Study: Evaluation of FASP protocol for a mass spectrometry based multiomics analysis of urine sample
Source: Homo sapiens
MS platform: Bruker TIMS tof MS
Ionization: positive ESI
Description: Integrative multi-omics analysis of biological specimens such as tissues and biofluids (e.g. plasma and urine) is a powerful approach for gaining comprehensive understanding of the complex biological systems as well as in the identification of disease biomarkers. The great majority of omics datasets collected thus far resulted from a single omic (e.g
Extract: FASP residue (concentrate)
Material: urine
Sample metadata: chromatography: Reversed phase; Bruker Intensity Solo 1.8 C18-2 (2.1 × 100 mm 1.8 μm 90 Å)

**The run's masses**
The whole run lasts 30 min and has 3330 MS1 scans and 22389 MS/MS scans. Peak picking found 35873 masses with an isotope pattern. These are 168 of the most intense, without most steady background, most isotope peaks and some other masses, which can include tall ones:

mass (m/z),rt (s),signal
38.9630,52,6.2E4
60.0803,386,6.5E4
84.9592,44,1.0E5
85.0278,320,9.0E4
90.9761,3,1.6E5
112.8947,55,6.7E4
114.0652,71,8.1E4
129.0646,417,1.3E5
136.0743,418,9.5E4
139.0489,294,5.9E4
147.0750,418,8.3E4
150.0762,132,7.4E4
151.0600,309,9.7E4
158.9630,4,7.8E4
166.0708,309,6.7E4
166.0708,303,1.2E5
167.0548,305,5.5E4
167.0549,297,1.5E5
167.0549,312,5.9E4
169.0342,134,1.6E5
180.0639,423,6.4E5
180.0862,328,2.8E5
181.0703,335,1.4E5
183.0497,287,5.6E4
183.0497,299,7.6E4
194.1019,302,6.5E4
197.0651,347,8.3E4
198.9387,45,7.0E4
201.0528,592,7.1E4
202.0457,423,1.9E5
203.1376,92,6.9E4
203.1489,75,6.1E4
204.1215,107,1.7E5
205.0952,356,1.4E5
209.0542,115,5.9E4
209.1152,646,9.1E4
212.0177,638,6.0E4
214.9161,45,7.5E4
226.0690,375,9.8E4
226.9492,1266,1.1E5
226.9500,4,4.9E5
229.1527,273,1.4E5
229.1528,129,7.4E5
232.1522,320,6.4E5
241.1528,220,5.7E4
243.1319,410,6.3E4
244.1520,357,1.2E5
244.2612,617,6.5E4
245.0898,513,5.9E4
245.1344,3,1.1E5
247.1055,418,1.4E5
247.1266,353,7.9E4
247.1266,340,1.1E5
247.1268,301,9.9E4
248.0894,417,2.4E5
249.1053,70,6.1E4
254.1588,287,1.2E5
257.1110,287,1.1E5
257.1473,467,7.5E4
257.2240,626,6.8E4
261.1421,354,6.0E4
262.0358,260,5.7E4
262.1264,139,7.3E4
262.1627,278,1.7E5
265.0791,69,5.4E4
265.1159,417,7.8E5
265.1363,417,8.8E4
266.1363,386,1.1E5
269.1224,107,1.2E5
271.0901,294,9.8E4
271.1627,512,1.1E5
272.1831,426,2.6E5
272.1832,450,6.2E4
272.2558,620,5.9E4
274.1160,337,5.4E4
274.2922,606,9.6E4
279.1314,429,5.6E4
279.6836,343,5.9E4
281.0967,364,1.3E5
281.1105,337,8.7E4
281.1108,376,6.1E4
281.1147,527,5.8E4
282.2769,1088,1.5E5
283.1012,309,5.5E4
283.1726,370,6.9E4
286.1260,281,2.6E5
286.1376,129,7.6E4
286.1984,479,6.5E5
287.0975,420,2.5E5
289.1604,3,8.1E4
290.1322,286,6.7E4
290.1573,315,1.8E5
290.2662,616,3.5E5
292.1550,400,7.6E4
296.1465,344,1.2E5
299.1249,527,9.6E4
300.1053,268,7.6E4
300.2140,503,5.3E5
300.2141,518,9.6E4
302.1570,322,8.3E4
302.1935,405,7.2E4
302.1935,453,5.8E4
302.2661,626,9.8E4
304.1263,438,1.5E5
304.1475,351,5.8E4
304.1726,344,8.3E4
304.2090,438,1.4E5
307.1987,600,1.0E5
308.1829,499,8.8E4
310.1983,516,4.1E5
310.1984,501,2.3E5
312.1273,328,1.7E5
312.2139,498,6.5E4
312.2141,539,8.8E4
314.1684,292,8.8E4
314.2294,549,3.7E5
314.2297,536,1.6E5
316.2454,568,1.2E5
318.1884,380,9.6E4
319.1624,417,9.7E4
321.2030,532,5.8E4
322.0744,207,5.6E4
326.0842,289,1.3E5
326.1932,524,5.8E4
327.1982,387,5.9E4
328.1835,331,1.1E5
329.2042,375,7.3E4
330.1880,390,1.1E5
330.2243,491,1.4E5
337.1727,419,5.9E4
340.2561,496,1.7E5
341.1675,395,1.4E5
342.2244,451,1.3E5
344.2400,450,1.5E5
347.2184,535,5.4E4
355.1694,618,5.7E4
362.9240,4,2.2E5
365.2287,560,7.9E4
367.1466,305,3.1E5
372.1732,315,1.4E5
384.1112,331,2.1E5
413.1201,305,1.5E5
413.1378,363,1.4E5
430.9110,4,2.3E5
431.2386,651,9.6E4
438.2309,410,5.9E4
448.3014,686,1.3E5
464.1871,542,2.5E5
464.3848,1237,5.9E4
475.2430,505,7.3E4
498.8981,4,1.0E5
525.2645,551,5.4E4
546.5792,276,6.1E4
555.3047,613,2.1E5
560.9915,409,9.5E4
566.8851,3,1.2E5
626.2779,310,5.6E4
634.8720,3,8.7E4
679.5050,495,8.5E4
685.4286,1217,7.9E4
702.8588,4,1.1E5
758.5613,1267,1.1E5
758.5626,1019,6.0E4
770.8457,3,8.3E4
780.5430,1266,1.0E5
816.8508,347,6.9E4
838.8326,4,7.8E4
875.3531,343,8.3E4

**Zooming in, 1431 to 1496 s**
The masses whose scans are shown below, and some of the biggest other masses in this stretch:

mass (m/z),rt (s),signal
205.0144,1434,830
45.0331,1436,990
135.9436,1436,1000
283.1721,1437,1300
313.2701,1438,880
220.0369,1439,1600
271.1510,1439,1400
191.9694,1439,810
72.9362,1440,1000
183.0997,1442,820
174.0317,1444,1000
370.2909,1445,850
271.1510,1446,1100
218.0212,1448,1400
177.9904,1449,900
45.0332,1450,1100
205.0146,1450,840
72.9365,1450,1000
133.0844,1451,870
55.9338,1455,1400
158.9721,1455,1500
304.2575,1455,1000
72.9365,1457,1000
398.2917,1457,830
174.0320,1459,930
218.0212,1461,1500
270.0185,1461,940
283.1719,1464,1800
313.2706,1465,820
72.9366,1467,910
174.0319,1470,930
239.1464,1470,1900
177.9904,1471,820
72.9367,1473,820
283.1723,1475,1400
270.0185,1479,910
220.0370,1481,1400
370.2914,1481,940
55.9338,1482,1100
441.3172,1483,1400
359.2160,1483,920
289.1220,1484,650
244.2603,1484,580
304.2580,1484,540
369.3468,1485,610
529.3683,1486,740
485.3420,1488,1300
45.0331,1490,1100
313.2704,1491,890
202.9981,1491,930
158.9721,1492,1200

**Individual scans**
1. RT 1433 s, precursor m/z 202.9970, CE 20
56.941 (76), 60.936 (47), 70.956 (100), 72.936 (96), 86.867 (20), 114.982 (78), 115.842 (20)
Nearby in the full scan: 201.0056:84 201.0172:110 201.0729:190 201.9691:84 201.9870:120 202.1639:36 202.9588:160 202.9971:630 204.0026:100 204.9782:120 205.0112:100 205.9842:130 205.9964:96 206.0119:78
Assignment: Reads as inorganic or metal-containing ion. (p = 0.80)

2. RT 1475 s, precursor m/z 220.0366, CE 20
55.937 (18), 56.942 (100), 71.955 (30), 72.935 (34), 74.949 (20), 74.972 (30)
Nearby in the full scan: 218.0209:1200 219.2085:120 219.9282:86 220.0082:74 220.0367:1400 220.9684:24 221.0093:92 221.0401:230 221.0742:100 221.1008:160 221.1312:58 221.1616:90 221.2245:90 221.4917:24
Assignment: Reads as iron adduct ion (FeC7H16O4+). (p = 0.75)

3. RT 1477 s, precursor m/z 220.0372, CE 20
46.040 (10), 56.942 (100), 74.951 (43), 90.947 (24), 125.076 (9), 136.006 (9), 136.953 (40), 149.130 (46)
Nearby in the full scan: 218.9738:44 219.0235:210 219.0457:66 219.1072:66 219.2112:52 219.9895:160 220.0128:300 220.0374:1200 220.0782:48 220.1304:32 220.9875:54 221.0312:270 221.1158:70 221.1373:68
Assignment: Reads as inorganic or metal-containing ion. (p = 0.65)

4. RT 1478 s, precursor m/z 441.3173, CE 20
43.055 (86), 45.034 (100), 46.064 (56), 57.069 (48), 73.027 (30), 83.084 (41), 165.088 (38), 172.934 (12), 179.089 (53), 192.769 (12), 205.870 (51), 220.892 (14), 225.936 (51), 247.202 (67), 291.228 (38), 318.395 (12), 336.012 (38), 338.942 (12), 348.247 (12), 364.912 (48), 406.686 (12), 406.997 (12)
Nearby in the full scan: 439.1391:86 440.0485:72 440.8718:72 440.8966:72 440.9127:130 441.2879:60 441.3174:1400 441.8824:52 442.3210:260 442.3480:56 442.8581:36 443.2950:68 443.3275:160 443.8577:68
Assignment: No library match. Formula: undetermined. Fragments with one fitting formula: 73.027 C3H5O2+, 46.064 C2H8N+.

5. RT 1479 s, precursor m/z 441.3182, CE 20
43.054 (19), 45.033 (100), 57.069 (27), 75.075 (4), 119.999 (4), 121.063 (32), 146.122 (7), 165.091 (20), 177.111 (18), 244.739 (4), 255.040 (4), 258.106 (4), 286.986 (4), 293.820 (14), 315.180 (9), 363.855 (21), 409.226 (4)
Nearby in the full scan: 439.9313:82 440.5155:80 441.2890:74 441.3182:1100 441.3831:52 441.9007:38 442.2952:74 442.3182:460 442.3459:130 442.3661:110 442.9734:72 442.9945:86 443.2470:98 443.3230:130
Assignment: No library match. Ranked ion formulas (unconfirmed): C26H41N4O2+, score 0.14. Fragments with one fitting formula: 45.033 C2H5O+, 43.054 C3H7+.

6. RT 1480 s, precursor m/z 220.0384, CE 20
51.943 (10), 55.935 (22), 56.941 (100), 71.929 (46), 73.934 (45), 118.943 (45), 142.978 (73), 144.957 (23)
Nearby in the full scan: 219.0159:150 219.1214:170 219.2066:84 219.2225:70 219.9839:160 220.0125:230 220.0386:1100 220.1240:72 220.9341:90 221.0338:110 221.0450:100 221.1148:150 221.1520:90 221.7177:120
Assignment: Reads as inorganic or metal-containing ion. (p = 0.65)

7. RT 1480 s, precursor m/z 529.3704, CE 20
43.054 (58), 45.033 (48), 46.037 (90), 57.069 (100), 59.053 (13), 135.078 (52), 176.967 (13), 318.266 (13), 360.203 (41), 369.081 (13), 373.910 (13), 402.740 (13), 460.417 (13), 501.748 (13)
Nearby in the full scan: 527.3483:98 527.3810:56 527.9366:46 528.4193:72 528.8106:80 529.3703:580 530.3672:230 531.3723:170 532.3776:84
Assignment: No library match. Formula: undetermined. Fragments with one fitting formula: 57.069 C4H9+, 45.033 C2H5O+, 43.054 C3H7+.

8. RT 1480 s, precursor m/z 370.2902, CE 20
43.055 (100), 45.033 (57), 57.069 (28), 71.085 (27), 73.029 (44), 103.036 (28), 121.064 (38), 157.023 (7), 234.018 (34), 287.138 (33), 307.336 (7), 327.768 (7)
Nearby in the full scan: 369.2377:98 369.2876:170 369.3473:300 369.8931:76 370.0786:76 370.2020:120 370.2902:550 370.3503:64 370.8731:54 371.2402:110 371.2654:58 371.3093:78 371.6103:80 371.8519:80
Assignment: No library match. Formula: undetermined. Fragments with one fitting formula: 121.064 C8H9O+, 71.085 C5H11+, 45.033 C2H5O+.

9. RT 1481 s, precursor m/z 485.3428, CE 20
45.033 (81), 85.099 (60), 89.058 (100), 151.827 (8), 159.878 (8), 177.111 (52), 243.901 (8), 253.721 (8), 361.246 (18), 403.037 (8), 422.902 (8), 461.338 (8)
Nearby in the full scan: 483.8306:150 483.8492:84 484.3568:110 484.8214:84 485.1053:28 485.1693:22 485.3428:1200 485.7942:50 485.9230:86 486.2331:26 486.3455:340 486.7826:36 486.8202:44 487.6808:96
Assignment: Ion formula probably C27H49O7+. (p = 0.68).
Fragment ions:
  45.033 C2H5O+
Possible structures for C27H48O7 [M+H]+ (probability):
  0.33 CCCCCCCCCc1ccccc1OCCOCCOCCOCCOCCOCCO
  0.08 CCCCCCCCCc1ccc(OCCOCCOCCOCCOCCOCCO)cc1
  0.59 other

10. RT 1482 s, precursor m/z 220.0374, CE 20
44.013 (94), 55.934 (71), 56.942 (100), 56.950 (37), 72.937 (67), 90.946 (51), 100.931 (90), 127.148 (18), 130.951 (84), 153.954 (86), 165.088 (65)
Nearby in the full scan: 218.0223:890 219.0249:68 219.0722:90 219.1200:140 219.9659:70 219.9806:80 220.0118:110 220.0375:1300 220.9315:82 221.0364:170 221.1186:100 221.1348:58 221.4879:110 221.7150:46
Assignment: Reads as inorganic or metal-containing ion. (p = 0.65)

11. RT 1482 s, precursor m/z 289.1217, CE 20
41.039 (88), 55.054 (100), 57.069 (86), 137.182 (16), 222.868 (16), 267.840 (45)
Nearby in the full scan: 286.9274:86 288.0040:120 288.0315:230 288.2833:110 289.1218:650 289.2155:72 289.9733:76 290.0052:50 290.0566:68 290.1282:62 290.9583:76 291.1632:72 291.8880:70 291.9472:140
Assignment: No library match. Formula: undetermined. Fragments with one fitting formula: 57.069 C4H9+, 55.054 C4H7+.

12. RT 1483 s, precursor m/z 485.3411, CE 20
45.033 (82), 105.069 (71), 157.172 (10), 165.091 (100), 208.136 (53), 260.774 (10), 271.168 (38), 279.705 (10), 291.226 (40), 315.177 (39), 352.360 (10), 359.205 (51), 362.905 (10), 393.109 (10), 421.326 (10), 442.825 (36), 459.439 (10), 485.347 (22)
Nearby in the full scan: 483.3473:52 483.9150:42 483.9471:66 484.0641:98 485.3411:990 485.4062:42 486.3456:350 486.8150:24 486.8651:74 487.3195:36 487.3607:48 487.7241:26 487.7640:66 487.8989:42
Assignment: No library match. Formula: undetermined. Losses from the precursor: CH2O2 + H2O to 421.326. Fragments with one fitting formula: 105.069 C8H9+, 45.033 C2H5O+.

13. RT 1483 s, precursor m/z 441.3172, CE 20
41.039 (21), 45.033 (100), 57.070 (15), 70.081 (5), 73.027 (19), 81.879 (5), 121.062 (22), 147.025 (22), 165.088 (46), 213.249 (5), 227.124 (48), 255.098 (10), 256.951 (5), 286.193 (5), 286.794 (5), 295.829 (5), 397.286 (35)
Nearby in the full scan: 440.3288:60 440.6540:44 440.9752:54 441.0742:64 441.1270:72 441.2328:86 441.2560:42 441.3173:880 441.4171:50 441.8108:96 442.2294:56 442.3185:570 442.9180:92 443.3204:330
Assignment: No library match. Formula: undetermined. Fragments with one fitting formula: 57.070 C4H9+, 45.033 C2H5O+, 41.039 C3H5+.

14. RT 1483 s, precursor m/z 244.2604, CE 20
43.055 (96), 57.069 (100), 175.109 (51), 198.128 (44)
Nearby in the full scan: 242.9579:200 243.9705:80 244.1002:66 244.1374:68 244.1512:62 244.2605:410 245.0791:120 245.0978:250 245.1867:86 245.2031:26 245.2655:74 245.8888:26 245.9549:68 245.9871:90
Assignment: Ion formula C15H34NO+; adduct and structure open. A better scan would help confirm this. (p = 0.96).
Fragment ions:
  43.055 C3H7+
  57.069 C4H9+

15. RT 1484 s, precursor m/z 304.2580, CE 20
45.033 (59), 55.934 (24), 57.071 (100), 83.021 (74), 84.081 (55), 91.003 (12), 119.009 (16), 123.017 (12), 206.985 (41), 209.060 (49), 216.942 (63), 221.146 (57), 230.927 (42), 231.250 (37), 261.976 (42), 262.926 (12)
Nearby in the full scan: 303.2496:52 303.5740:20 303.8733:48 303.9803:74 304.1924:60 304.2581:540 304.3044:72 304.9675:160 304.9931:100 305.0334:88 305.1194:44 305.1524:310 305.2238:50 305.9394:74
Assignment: Ion formula probably C18H35NNaO+. This ion alone may not settle the call. Much of the strong signal is not assigned to this ion. The spectrum may be mixed.

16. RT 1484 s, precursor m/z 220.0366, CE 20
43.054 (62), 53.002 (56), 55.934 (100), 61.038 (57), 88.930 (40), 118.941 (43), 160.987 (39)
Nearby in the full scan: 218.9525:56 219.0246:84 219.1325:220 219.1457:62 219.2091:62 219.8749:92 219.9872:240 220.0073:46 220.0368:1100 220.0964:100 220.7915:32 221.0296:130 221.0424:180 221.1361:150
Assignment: Reads as iron adduct ion (FeC7H16O4+). A better scan would help confirm this. (p = 0.73)

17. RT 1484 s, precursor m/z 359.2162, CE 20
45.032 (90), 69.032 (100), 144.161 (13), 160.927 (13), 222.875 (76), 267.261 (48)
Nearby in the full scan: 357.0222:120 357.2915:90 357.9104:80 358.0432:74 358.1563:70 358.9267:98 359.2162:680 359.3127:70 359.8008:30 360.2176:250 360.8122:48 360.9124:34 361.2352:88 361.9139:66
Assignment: Ion formula probably C20H32NaO4+. (p = 0.58).
Fragment ions:
  45.032 C2H5O+
  69.032 C4H5O+

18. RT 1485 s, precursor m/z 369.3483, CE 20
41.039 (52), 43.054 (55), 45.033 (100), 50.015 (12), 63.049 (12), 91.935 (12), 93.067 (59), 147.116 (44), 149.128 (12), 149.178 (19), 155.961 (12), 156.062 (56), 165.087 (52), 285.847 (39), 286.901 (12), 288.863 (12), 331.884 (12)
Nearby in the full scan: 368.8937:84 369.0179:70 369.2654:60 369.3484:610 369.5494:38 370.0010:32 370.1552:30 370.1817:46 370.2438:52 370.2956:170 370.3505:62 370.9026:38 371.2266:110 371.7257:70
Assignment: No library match. Formula: undetermined. Fragments with one fitting formula: 147.116 C11H15+, 45.033 C2H5O+, 43.054 C3H7+, 41.039 C3H5+.

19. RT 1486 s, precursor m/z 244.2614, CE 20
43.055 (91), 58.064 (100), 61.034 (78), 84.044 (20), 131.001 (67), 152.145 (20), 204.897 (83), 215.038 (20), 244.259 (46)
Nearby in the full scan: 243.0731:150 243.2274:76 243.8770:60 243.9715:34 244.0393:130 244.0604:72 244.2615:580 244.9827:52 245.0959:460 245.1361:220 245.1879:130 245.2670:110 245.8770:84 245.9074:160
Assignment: Ion formula C15H34NO+; adduct and structure open. A better scan would help confirm this. Much of the strong signal is not assigned to this ion.

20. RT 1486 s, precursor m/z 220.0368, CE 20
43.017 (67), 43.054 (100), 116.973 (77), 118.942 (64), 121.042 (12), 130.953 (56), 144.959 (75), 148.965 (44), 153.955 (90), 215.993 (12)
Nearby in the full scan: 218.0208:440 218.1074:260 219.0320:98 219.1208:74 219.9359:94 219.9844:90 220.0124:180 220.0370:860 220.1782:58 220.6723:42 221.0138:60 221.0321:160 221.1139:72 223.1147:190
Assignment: Reads as inorganic or metal-containing ion. (p = 0.65)

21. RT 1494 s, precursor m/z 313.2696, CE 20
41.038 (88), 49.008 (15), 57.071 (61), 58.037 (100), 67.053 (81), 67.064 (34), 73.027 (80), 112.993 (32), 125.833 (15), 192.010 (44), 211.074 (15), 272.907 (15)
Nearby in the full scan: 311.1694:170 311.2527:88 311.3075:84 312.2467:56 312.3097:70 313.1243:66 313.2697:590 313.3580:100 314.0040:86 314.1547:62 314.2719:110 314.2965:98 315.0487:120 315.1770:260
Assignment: Ion formula probably C19H37O3+. A better scan would help confirm this.

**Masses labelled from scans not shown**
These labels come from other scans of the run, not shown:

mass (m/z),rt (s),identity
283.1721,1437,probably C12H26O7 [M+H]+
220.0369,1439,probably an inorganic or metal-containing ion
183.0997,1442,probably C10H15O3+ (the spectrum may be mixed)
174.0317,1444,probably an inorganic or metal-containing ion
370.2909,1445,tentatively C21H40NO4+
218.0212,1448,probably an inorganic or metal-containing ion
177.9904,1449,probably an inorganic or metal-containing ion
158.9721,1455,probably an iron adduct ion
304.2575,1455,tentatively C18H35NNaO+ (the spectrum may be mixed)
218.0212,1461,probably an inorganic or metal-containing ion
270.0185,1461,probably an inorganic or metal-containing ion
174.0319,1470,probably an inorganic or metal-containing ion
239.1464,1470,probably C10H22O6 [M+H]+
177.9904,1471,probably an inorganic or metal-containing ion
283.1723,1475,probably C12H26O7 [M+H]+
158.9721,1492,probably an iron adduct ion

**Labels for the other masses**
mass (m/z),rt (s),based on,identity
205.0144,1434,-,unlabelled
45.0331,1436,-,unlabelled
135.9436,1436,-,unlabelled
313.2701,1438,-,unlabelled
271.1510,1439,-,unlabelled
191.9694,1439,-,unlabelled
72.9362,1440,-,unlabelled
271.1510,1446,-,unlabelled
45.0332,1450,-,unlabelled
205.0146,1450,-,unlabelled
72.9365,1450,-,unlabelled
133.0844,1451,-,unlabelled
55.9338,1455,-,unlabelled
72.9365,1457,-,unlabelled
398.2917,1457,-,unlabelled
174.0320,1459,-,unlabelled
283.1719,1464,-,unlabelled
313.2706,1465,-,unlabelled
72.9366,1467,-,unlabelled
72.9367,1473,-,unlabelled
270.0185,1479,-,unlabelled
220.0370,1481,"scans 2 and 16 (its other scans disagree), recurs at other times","probably an iron adduct ion (perhaps background, or a peak's tail)"
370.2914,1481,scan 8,unlabelled
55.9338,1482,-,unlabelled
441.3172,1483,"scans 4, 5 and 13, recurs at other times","unlabelled (perhaps background, or a peak's tail)"
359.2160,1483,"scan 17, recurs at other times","tentatively C20H32NaO4+ (perhaps background, or a peak's tail)"
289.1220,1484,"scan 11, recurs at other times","unlabelled (perhaps background, or a peak's tail)"
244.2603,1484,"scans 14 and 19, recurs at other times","probably C15H34NO+ (perhaps background, or a peak's tail)"
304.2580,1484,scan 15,tentatively C18H35NNaO+ (the spectrum may be mixed)
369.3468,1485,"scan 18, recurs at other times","unlabelled (perhaps background, or a peak's tail)"
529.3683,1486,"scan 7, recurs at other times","unlabelled (perhaps background, or a peak's tail)"
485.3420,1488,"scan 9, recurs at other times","tentatively C27H49O7+ (perhaps background, or a peak's tail)"
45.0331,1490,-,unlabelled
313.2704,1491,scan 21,tentatively C19H37O3+
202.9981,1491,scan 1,probably an inorganic or metal-containing ion